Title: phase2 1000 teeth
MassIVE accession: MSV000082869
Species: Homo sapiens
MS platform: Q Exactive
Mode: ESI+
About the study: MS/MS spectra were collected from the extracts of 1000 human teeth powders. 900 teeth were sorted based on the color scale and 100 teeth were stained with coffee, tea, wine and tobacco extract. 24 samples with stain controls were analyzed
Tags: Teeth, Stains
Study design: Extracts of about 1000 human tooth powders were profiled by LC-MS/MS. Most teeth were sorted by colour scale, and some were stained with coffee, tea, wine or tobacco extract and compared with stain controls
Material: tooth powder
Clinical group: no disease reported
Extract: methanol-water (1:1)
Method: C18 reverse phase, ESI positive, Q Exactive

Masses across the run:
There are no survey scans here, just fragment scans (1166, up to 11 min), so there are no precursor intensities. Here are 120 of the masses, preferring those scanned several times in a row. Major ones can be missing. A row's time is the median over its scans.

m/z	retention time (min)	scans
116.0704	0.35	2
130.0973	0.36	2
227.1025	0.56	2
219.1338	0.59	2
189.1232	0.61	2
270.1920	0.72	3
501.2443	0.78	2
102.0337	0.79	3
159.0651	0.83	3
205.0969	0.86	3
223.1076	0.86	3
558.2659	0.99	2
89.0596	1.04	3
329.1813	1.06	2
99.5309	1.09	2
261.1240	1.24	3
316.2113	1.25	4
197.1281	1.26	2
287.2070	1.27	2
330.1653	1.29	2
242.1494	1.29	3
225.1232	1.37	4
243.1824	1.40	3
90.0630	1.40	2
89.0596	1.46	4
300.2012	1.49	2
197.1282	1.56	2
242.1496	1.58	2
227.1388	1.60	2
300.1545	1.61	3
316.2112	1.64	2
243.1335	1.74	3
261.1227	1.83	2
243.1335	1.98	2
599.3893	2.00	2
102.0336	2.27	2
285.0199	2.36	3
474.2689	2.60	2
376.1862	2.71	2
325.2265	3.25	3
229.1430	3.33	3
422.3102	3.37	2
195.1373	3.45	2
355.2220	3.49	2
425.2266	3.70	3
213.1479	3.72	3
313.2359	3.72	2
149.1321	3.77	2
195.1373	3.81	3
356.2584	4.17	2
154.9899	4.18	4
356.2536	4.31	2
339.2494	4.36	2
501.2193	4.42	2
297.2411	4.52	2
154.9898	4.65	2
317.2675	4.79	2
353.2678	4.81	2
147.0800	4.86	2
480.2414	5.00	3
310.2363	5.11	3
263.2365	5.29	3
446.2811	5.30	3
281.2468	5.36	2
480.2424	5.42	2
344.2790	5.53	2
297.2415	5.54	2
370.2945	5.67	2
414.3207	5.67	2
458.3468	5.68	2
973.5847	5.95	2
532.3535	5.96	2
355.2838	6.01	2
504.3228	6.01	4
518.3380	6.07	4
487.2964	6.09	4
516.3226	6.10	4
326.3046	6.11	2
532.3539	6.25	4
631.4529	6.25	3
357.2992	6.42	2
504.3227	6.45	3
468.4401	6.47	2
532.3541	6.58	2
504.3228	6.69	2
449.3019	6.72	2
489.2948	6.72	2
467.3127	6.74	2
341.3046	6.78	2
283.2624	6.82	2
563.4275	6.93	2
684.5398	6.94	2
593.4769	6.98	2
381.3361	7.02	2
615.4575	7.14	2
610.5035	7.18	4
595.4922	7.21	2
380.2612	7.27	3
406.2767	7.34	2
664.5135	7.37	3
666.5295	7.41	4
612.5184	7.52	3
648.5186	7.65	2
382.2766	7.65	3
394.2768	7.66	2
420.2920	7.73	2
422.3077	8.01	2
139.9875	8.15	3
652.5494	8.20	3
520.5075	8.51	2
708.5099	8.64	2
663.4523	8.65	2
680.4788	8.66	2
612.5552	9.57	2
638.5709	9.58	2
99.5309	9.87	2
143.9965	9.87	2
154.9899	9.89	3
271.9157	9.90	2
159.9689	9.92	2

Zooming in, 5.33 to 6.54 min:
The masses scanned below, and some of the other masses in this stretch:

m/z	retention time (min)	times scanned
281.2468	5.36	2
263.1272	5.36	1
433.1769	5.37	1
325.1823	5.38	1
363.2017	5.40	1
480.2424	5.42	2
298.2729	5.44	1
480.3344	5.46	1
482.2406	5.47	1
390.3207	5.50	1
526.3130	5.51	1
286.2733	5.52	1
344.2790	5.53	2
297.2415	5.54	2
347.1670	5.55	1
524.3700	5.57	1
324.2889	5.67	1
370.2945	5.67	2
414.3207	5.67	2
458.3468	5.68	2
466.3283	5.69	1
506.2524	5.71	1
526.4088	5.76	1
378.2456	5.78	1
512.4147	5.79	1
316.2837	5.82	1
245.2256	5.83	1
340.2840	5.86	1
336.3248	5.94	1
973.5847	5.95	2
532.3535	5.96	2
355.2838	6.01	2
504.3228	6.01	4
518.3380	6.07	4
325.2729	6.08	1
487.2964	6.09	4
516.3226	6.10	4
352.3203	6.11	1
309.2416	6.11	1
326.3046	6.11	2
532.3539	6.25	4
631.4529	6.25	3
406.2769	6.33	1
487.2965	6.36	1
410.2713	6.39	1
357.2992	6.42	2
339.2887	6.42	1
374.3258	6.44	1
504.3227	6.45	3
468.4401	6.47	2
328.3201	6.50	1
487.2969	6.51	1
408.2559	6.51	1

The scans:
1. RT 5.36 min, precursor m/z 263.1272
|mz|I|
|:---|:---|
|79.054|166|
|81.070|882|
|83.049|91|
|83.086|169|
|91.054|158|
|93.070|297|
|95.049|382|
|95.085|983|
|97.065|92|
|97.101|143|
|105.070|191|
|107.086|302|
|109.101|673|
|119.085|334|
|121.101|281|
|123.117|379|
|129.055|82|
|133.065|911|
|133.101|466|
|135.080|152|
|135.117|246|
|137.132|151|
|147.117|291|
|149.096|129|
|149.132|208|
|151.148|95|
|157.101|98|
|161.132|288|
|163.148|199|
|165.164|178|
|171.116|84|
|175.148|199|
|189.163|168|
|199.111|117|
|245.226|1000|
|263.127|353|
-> Composition C15H19O4+; not identified further.
Peak assignments: 79.054: C6H7+; 81.070: C6H9+; 83.049: C5H7O+; 83.086: C6H11+; 91.054: C7H7+; 93.070: C7H9+; 95.049: C6H7O+; 95.085: C7H11+; 97.065: C6H9O+; 97.101: C7H13+; 105.070: C8H9+; 107.086: C8H11+; 109.101: C8H13+; 119.085: C9H11+; 121.101: C9H13+; 123.117: C9H15+; 129.055: C6H9O3+; 133.065: C9H9O+; 133.101: C10H13+; 135.080: C9H11O+; 135.117: C10H15+; 147.117: C11H15+; 149.096: C10H13O+; 149.132: C11H17+; 157.101: C12H13+; 161.132: C12H17+; 163.148: C12H19+ loss of C3O4; 171.116: C13H15+ loss of C2H4O4; 175.148: C13H19+ loss of C2O4; 199.111: C14H15O+ loss of CH2O2 + H2O; 263.127: C15H19O4+ (precursor)

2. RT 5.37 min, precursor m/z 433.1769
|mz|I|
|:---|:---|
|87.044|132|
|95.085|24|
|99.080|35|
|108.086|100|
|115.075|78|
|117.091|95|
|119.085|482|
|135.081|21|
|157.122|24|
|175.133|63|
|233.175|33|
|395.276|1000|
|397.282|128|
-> By mass alone: 119.085 C9H11+, 117.091 C6H13O2+, 115.075 C6H11O2+, 87.044 C4H7O2+. No confident formula. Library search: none.

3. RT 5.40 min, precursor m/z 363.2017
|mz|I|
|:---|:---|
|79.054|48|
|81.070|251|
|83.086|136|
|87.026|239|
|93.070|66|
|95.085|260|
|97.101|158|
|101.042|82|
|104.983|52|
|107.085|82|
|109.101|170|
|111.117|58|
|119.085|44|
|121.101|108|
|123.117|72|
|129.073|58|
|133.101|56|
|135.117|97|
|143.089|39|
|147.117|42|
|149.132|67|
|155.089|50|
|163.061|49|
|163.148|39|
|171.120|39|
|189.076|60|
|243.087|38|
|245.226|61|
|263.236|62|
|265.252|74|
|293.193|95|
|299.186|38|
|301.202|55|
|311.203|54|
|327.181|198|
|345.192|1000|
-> Losses from the precursor: H2O to 345.192, 2 H2O to 327.181. Candidate ion formulas, none certain: C18H27N4O4+ 0.51; C17H31O8+ 0.44. Top candidate: [M+H]+ of C18H26N4O4. If C18H27N4O4+: assigned ions: 345.192 C18H25N4O3+, 327.181 C18H23N4O2+, 301.202 C17H25N4O+, 189.076 C9H9N4O+, 163.061 C7H7N4O+, 149.132 C11H17+, 147.117 C11H15+, 135.117 C10H15+, 133.101 C10H13+, 123.117 C9H15+, 121.101 C9H13+, 119.085 C9H11+, 111.117 C8H15+, 109.101 C8H13+, 107.085 C8H11+, 97.101 C7H13+, 95.085 C7H11+, 93.070 C7H9+, 83.086 C6H11+, 81.070 C6H9+, 79.054 C6H7+. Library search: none.

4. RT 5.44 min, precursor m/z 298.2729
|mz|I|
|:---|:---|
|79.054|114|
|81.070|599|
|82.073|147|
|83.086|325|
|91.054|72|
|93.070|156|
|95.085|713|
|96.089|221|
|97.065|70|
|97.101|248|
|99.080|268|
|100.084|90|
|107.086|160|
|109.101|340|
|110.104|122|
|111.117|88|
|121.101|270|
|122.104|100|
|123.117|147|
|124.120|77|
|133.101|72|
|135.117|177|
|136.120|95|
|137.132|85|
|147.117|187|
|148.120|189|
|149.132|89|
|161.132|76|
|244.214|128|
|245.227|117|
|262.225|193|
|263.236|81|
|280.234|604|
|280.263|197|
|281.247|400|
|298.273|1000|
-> Composition C18H36NO2+; not identified further. This scan alone may not settle the call.
Peak assignments: 79.054: C6H7+; 81.070: C6H9+; 83.086: C6H11+; 91.054: C7H7+; 93.070: C7H9+; 95.085: C7H11+; 97.065: C6H9O+; 97.101: C7H13+; 99.080: C6H11O+; 107.086: C8H11+; 109.101: C8H13+; 111.117: C8H15+; 121.101: C9H13+; 123.117: C9H15+; 133.101: C10H13+; 135.117: C10H15+; 137.132: C10H17+; 147.117: C11H15+; 149.132: C11H17+; 161.132: C12H17+; 245.227: C18H29+ loss of 2 H2O + NH3; 263.236: C18H31O+ loss of H2O + NH3; 280.263: C18H34NO+ loss of H2O; 281.247: C18H33O2+ loss of NH3; 298.273: C18H36NO2+ (precursor)

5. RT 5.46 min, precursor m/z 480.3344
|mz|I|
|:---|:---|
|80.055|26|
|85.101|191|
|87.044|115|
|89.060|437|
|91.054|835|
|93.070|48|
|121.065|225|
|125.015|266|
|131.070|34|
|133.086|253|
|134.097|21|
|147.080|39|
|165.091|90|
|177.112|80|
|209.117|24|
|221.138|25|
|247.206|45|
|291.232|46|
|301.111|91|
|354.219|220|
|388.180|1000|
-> By mass alone: 133.086 C6H13O3+, 121.065 C8H9O+, 91.054 C7H7+, 89.060 C4H9O2+, 87.044 C4H7O2+, 85.101 C6H13+. No confident formula. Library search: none.

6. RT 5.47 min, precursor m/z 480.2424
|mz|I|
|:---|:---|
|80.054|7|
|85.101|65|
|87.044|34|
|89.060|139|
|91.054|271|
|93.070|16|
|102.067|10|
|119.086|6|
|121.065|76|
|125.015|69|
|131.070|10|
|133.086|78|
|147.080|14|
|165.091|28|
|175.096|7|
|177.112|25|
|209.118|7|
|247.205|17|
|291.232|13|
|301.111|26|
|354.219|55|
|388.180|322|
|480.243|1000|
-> By mass alone: 133.086 C6H13O3+, 121.065 C8H9O+, 91.054 C7H7+, 89.060 C4H9O2+, 87.044 C4H7O2+, 85.101 C6H13+. No confident formula. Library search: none.

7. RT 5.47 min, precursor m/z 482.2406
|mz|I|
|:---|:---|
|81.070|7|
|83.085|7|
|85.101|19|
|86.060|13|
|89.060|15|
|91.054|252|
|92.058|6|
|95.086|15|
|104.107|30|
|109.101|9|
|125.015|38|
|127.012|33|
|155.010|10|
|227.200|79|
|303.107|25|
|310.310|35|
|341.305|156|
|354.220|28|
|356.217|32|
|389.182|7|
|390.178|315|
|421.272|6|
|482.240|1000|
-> By mass alone: 104.107 C5H14NO+, 91.054 C7H7+, 85.101 C6H13+. No confident formula. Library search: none.

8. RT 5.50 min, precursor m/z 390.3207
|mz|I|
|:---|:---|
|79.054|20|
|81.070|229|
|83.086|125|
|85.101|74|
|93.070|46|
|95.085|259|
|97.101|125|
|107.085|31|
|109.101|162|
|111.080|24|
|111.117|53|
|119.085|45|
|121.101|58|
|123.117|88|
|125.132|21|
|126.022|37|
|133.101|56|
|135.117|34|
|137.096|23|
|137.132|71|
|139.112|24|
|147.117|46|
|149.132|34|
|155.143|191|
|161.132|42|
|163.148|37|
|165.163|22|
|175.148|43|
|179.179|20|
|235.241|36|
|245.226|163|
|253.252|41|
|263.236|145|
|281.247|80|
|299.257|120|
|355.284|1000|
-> Likely the lipid MG 18:1;O (C21H40O5, [M+NH4]+).
Peak assignments: 81.070: C6H9+; 83.086: C6H11+; 85.101: C6H13+; 93.070: C7H9+; 95.085: C7H11+; 97.101: C7H13+; 109.101: C8H13+; 111.117: C8H15+; 119.085: C9H11+; 121.101: C9H13+; 123.117: C9H15+; 133.101: C10H13+; 137.132: C10H17+; 147.117: C11H15+; 155.143: C10H19O+; 161.132: C12H17+; 175.148: C13H19+; 245.226: C18H29+; 253.252: C17H33O+; 263.236: C18H31O+; 281.247: C18H33O2+; 299.257: C18H35O3+ loss of C3H9NO2; 355.284: C21H39O4+ loss of H2O + NH3

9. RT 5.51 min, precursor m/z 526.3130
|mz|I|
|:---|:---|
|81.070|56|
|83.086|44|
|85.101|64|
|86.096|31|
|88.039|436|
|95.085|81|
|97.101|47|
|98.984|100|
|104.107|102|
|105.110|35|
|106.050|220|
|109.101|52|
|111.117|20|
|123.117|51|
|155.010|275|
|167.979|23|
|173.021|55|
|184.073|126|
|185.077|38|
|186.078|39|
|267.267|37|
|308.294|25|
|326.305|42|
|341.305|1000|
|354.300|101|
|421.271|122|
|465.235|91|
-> Tentatively the lipid LPS 18:0 (C24H48NO9P, [M+H]+).
Peak assignments: 81.070: C6H9+; 83.086: C6H11+; 85.101: C6H13+; 88.039: C3H6NO2+; 95.085: C7H11+; 97.101: C7H13+; 98.984: H4O4P+; 104.107: C5H14NO+; 106.050: C3H8NO3+; 109.101: C8H13+; 123.117: C9H15+; 155.010: C3H8O5P+; 173.021: C3H10O6P+; 184.073: C5H15NO4P+; 326.305: C20H40NO2+; 341.305: C21H41O3+; 354.300: C21H40NO3+; 421.271: C21H42O6P+

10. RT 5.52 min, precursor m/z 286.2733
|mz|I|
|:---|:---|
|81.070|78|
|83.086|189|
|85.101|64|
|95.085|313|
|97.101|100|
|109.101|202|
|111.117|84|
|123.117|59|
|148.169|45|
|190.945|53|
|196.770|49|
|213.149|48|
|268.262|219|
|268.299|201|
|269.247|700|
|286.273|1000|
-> Likely Pentadecanoyl Ethanolamide, CCCCCCCCCCCCCCC(=O)NCCO or a close isomer (C17H35NO2, [M+H]+).
Ranked candidates for C17H35NO2 [M+H]+: Pentadecanoyl Ethanolamide, CCCCCCCCCCCCCCC(=O)NCCO (10%); none of these (90%)
Peak assignments: 81.070: C6H9+; 83.086: C6H11+; 85.101: C6H13+; 95.085: C7H11+; 97.101: C7H13+; 109.101: C8H13+; 111.117: C8H15+; 123.117: C9H15+; 268.262: C17H34NO+ loss of H2O; 269.247: C17H33O2+ loss of NH3; 286.273: C17H36NO2+ (precursor)

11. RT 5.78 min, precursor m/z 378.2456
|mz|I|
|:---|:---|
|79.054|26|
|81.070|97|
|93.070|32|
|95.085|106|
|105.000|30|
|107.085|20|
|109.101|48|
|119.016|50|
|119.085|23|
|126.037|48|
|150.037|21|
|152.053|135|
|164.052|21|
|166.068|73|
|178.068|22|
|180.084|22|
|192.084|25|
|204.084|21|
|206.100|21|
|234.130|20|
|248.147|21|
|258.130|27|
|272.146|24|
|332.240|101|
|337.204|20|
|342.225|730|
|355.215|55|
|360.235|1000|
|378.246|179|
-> Ion formula probably C22H36NO2S+.
Peak assignments: 81.070: C6H9+; 95.085: C7H11+; 109.101: C8H13+; 119.016: C4H7O2S+; 126.037: C6H8NS+; 152.053: C8H10NS+; 166.068: C9H12NS+; 332.240: C21H34NS+ loss of CH2O2; 342.225: C22H32NS+ loss of 2 H2O; 360.235: C22H34NOS+ loss of H2O; 378.246: C22H36NO2S+ (precursor)

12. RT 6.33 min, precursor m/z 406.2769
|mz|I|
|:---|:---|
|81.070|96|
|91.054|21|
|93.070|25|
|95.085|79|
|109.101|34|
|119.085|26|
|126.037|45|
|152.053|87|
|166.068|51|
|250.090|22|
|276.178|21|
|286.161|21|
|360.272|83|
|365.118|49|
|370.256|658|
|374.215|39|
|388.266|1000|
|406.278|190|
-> Ion formula probably C24H40NO2S+.
Peak assignments: 81.070: C6H9+; 95.085: C7H11+; 126.037: C6H8NS+; 152.053: C8H10NS+; 166.068: C9H12NS+; 360.272: C23H38NS+ loss of CH2O2; 370.256: C24H36NS+ loss of 2 H2O; 388.266: C24H38NOS+ loss of H2O; 406.278: C24H40NO2S+ (precursor)

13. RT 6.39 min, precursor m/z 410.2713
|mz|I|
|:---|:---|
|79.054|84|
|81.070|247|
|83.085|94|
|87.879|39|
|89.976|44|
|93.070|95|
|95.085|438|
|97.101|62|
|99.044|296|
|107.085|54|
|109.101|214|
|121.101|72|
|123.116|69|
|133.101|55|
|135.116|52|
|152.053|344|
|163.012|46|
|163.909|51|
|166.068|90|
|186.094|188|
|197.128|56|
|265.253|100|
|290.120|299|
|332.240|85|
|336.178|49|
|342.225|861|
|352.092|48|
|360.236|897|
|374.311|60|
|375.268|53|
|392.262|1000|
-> Ion C23H40NO3S+, likely [M+H]+ of C23H39NO3S; structure open.
Peak assignments: 79.054: C6H7+; 81.070: C6H9+; 83.085: C6H11+; 93.070: C7H9+; 95.085: C7H11+; 97.101: C7H13+; 99.044: C5H7O2+; 107.085: C8H11+; 109.101: C8H13+; 121.101: C9H13+; 123.116: C9H15+; 133.101: C10H13+; 135.116: C10H15+; 152.053: C8H10NS+; 166.068: C9H12NS+; 186.094: C9H16NOS+; 265.253: C18H33O+; 332.240: C21H34NS+ loss of C2H6O3; 342.225: C22H32NS+; 360.236: C22H34NOS+; 392.262: C23H38NO2S+ loss of H2O

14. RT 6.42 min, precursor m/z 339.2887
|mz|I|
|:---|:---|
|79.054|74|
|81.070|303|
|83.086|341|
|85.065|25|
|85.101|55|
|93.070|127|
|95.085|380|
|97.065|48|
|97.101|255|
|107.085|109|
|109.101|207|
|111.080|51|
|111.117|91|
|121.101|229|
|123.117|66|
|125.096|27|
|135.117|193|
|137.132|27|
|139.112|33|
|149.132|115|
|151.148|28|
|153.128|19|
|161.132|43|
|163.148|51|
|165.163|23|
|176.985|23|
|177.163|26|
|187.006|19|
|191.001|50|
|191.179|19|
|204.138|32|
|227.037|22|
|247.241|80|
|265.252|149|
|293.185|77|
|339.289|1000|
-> Composition C21H39O3+; not identified further. Likely class: Glycerolipids.
Peak assignments: 79.054: C6H7+; 81.070: C6H9+; 83.086: C6H11+; 85.065: C5H9O+; 85.101: C6H13+; 93.070: C7H9+; 95.085: C7H11+; 97.065: C6H9O+; 97.101: C7H13+; 107.085: C8H11+; 109.101: C8H13+; 111.080: C7H11O+; 111.117: C8H15+; 121.101: C9H13+; 123.117: C9H15+; 125.096: C8H13O+; 135.117: C10H15+; 137.132: C10H17+; 139.112: C9H15O+; 149.132: C11H17+; 151.148: C11H19+; 153.128: C10H17O+; 161.132: C12H17+; 163.148: C12H19+; 165.163: C12H21+; 177.163: C13H21+; 191.179: C14H23+; 247.241: C18H31+ loss of C3H8O3; 265.252: C18H33O+ loss of C3H6O2; 339.289: C21H39O3+ (precursor)

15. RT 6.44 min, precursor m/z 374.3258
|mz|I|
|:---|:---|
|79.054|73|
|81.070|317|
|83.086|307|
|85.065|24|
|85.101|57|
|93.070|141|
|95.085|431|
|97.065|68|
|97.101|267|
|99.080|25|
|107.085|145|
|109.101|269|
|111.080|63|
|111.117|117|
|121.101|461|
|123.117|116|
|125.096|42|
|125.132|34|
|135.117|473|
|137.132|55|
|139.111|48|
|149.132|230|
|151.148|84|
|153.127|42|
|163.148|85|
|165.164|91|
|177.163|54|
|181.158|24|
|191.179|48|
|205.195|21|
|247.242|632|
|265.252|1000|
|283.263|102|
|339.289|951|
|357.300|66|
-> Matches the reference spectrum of MG 18:1: C21H40O4, ion [M+NH4]+. Class: monoacylglycerol.
Peak assignments: 79.054: C6H7+; 81.070: C6H9+; 83.086: C6H11+; 85.065: C5H9O+; 85.101: C6H13+; 93.070: C7H9+; 95.085: C7H11+; 97.065: C6H9O+; 97.101: C7H13+; 99.080: C6H11O+; 107.085: C8H11+; 109.101: C8H13+; 111.080: C7H11O+; 111.117: C8H15+; 121.101: C9H13+; 123.117: C9H15+; 125.096: C8H13O+; 125.132: C9H17+; 135.117: C10H15+; 137.132: C10H17+; 139.111: C9H15O+; 149.132: C11H17+; 151.148: C11H19+; 153.127: C10H17O+; 163.148: C12H19+; 165.164: C12H21+; 177.163: C13H21+; 181.158: C12H21O+; 191.179: C14H23+; 205.195: C15H25+; 247.242: C18H31+; 265.252: C18H33O+; 339.289: C21H39O3+ loss of H2O + NH3

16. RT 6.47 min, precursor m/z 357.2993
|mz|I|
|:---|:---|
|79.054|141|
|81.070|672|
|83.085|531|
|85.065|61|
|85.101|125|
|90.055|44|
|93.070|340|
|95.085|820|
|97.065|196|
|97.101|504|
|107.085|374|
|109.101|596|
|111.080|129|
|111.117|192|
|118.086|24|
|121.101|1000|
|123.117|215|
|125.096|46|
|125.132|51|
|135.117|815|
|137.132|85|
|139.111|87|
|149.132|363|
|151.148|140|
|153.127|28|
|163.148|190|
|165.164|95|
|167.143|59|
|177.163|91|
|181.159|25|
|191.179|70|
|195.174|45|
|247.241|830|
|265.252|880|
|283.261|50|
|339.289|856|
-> Appears at about the same time as scan 15, and the two masses fit one molecule, C21H40O4, as [M+NH4]+ there and [M+H]+ here. [M+H]+ of MG 18:1, C21H40O4; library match, given at the level the spectrum supports. Double-bond position and branching are not determined.
Peak assignments: 81.070: C6H9+; 83.085: C6H11+; 85.101: C6H13+; 93.070: C7H9+; 95.085: C7H11+; 97.065: C6H9O+; 97.101: C7H13+; 107.085: C8H11+; 109.101: C8H13+; 111.080: C7H11O+; 111.117: C8H15+; 121.101: C9H13+; 123.117: C9H15+; 125.096: C8H13O+; 135.117: C10H15+; 137.132: C10H17+; 139.111: C9H15O+; 149.132: C11H17+; 151.148: C11H19+; 153.127: C10H17O+; 163.148: C12H19+; 165.164: C12H21+; 177.163: C13H21+; 191.179: C14H23+; 247.241: C18H31+; 265.252: C18H33O+ loss of C3H8O3; 339.289: C21H39O3+ loss of H2O

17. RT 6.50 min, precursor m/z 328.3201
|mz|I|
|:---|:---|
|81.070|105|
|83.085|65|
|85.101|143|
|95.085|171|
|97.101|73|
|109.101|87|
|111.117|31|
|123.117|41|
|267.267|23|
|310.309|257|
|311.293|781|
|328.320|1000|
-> Likely NAE 18:0, CCCCCCCCCCCCCCCCCC(=O)NCCO or a close isomer (C20H41NO2, [M+H]+).
Peak assignments: 81.070: C6H9+; 83.085: C6H11+; 85.101: C6H13+; 95.085: C7H11+; 97.101: C7H13+; 109.101: C8H13+; 123.117: C9H15+; 310.309: C20H40NO+ loss of H2O; 311.293: C20H39O2+ loss of NH3; 328.320: C20H42NO2+ (precursor)

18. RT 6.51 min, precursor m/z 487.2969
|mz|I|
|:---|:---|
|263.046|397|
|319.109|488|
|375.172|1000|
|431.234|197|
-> Tentatively CC(C)(C)c1cc2c(c(C(C)(C)C)c1)OP(=O)(O)Oc1c(cc(C(C)(C)C)cc1C(C)(C)C)C2 (C29H43O4P, [M+H]+). Likely class: Organic phosphoric acids and derivatives.
Ranked candidates for C29H43O4P [M+H]+: CC(C)(C)c1cc2c(c(C(C)(C)C)c1)OP(=O)(O)Oc1c(cc(C(C)(C)C)cc1C(C)(C)C)C2 (54%); CC(C)(C)c1ccc2c(C(C)(C)C)c1Cc1c(C(C)(C)C)ccc(c1C(C)(C)C)OP(=O)(O)O2 (4%); COP1(=O)Oc2c(cc(C(C)(C)C)cc2C(C)(C)C)-c2cc(C(C)(C)C)cc(C(C)(C)C)c2O1 (4%); CC(C)(C)c1cc2c(c(C(C)(C)C)c1)Cc1c(cc(C(C)(C)C)cc1C(C)(C)C)OP(=O)(O)O2 (4%); none of these (34%)
Peak assignments: 263.046: C13H12O4P+; 319.109: C17H20O4P+; 375.172: C21H28O4P+; 431.234: C25H36O4P+ loss of C4H8

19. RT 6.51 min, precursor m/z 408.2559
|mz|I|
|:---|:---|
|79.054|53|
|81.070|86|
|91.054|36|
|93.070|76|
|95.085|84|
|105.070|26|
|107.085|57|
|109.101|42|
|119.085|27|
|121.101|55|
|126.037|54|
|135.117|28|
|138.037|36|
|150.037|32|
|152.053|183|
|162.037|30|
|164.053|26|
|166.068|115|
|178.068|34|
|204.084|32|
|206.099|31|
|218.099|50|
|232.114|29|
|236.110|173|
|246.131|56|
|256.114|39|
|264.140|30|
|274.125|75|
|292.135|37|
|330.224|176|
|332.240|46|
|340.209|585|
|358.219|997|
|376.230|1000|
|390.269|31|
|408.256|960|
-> Ion formula probably C23H38NO3S+.
Peak assignments: 79.054: C6H7+; 81.070: C6H9+; 93.070: C7H9+; 95.085: C7H11+; 107.085: C8H11+; 109.101: C8H13+; 121.101: C9H13+; 126.037: C6H8NS+; 152.053: C8H10NS+; 166.068: C9H12NS+; 218.099: C13H16NS+; 236.110: C13H18NOS+; 246.131: C15H20NS+; 330.224: C21H32NS+ loss of C2H6O3; 332.240: C21H34NS+ loss of C2H4O3; 340.209: C22H30NS+; 358.219: C22H32NOS+; 376.230: C22H34NO2S+ loss of CH4O; 408.256: C23H38NO3S+ (precursor)

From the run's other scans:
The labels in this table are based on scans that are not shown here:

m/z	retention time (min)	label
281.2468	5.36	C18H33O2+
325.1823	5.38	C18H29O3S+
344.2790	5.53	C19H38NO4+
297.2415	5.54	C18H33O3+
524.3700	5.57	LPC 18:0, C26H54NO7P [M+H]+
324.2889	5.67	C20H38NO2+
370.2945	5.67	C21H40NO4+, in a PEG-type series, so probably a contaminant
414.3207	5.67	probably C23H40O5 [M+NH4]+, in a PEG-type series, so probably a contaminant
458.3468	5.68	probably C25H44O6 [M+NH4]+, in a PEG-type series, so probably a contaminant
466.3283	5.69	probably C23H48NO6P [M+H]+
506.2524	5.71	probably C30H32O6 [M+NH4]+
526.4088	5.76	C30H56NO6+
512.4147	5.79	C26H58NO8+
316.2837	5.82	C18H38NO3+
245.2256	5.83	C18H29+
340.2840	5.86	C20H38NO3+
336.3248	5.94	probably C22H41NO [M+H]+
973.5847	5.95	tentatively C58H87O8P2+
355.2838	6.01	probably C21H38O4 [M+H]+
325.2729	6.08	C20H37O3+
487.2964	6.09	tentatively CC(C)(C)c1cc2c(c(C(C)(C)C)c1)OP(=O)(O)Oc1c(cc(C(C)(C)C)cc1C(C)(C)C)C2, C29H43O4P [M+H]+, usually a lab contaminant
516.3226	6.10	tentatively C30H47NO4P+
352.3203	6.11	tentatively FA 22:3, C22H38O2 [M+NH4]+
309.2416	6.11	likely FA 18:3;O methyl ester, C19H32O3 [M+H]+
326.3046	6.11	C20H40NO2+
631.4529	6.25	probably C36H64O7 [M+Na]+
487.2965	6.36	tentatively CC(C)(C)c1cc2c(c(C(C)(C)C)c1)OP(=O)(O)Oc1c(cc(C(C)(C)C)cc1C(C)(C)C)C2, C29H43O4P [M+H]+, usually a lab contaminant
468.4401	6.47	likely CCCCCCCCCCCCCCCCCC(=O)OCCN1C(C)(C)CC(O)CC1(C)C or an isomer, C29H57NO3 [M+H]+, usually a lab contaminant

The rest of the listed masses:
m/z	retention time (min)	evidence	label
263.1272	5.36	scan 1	C15H19O4+
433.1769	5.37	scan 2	unassigned
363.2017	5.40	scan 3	unassigned
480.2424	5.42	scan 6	unassigned
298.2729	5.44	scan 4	probably C18H36NO2+
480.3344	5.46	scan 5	unassigned
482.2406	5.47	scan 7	unassigned
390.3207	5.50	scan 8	likely MG 18:1;O, C21H40O5 [M+NH4]+
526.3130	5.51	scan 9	tentatively LPS 18:0, C24H48NO9P [M+H]+
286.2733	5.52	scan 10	likely Pentadecanoyl Ethanolamide or an isomer, C17H35NO2 [M+H]+
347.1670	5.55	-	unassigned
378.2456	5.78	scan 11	tentatively C22H36NO2S+
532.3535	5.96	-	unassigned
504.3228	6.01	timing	probably [M+NH4]+ of the molecule that gives 487.2964 (C29H43O4P), usually a lab contaminant
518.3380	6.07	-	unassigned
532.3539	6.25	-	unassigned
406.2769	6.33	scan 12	tentatively C24H40NO2S+
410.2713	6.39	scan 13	probably C23H39NO3S [M+H]+
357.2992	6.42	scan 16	putatively MG 18:1, C21H40O4 [M+H]+
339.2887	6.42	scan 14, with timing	probably [M+H-H2O]+ of the molecule that gives 357.2992 (putatively MG 18:1)
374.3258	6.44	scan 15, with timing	probably [M+NH4]+ of the molecule that gives 357.2992 (putatively MG 18:1)
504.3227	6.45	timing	probably [M+NH4]+ of the molecule that gives 487.2969 (C29H43O4P), usually a lab contaminant
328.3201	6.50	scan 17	likely NAE 18:0 or an isomer, C20H41NO2 [M+H]+
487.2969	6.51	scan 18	tentatively CC(C)(C)c1cc2c(c(C(C)(C)C)c1)OP(=O)(O)Oc1c(cc(C(C)(C)C)cc1C(C)(C)C)C2, C29H43O4P [M+H]+, usually a lab contaminant
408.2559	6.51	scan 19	tentatively C23H38NO3S+

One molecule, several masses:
- At 6.09 min, 2 masses probably come from one molecule, tentatively CC(C)(C)c1cc2c(c(C(C)(C)C)c1)OP(=O)(O)Oc1c(cc(C(C)(C)C)cc1C(C)(C)C)C2 (C29H43O4P), usually a lab contaminant: 487.2964 [M+H]+ and 504.3228 [M+NH4]+.
- At 6.42 min, 3 masses probably come from one molecule, putatively MG 18:1 (C21H40O4): 357.2992 [M+H]+, 374.3258 [M+NH4]+ and 339.2887 [M+H-H2O]+.
- At 6.51 min, 2 masses probably come from one molecule, tentatively CC(C)(C)c1cc2c(c(C(C)(C)C)c1)OP(=O)(O)Oc1c(cc(C(C)(C)C)cc1C(C)(C)C)C2 (C29H43O4P), usually a lab contaminant: 487.2969 [M+H]+ and 504.3227 [M+NH4]+.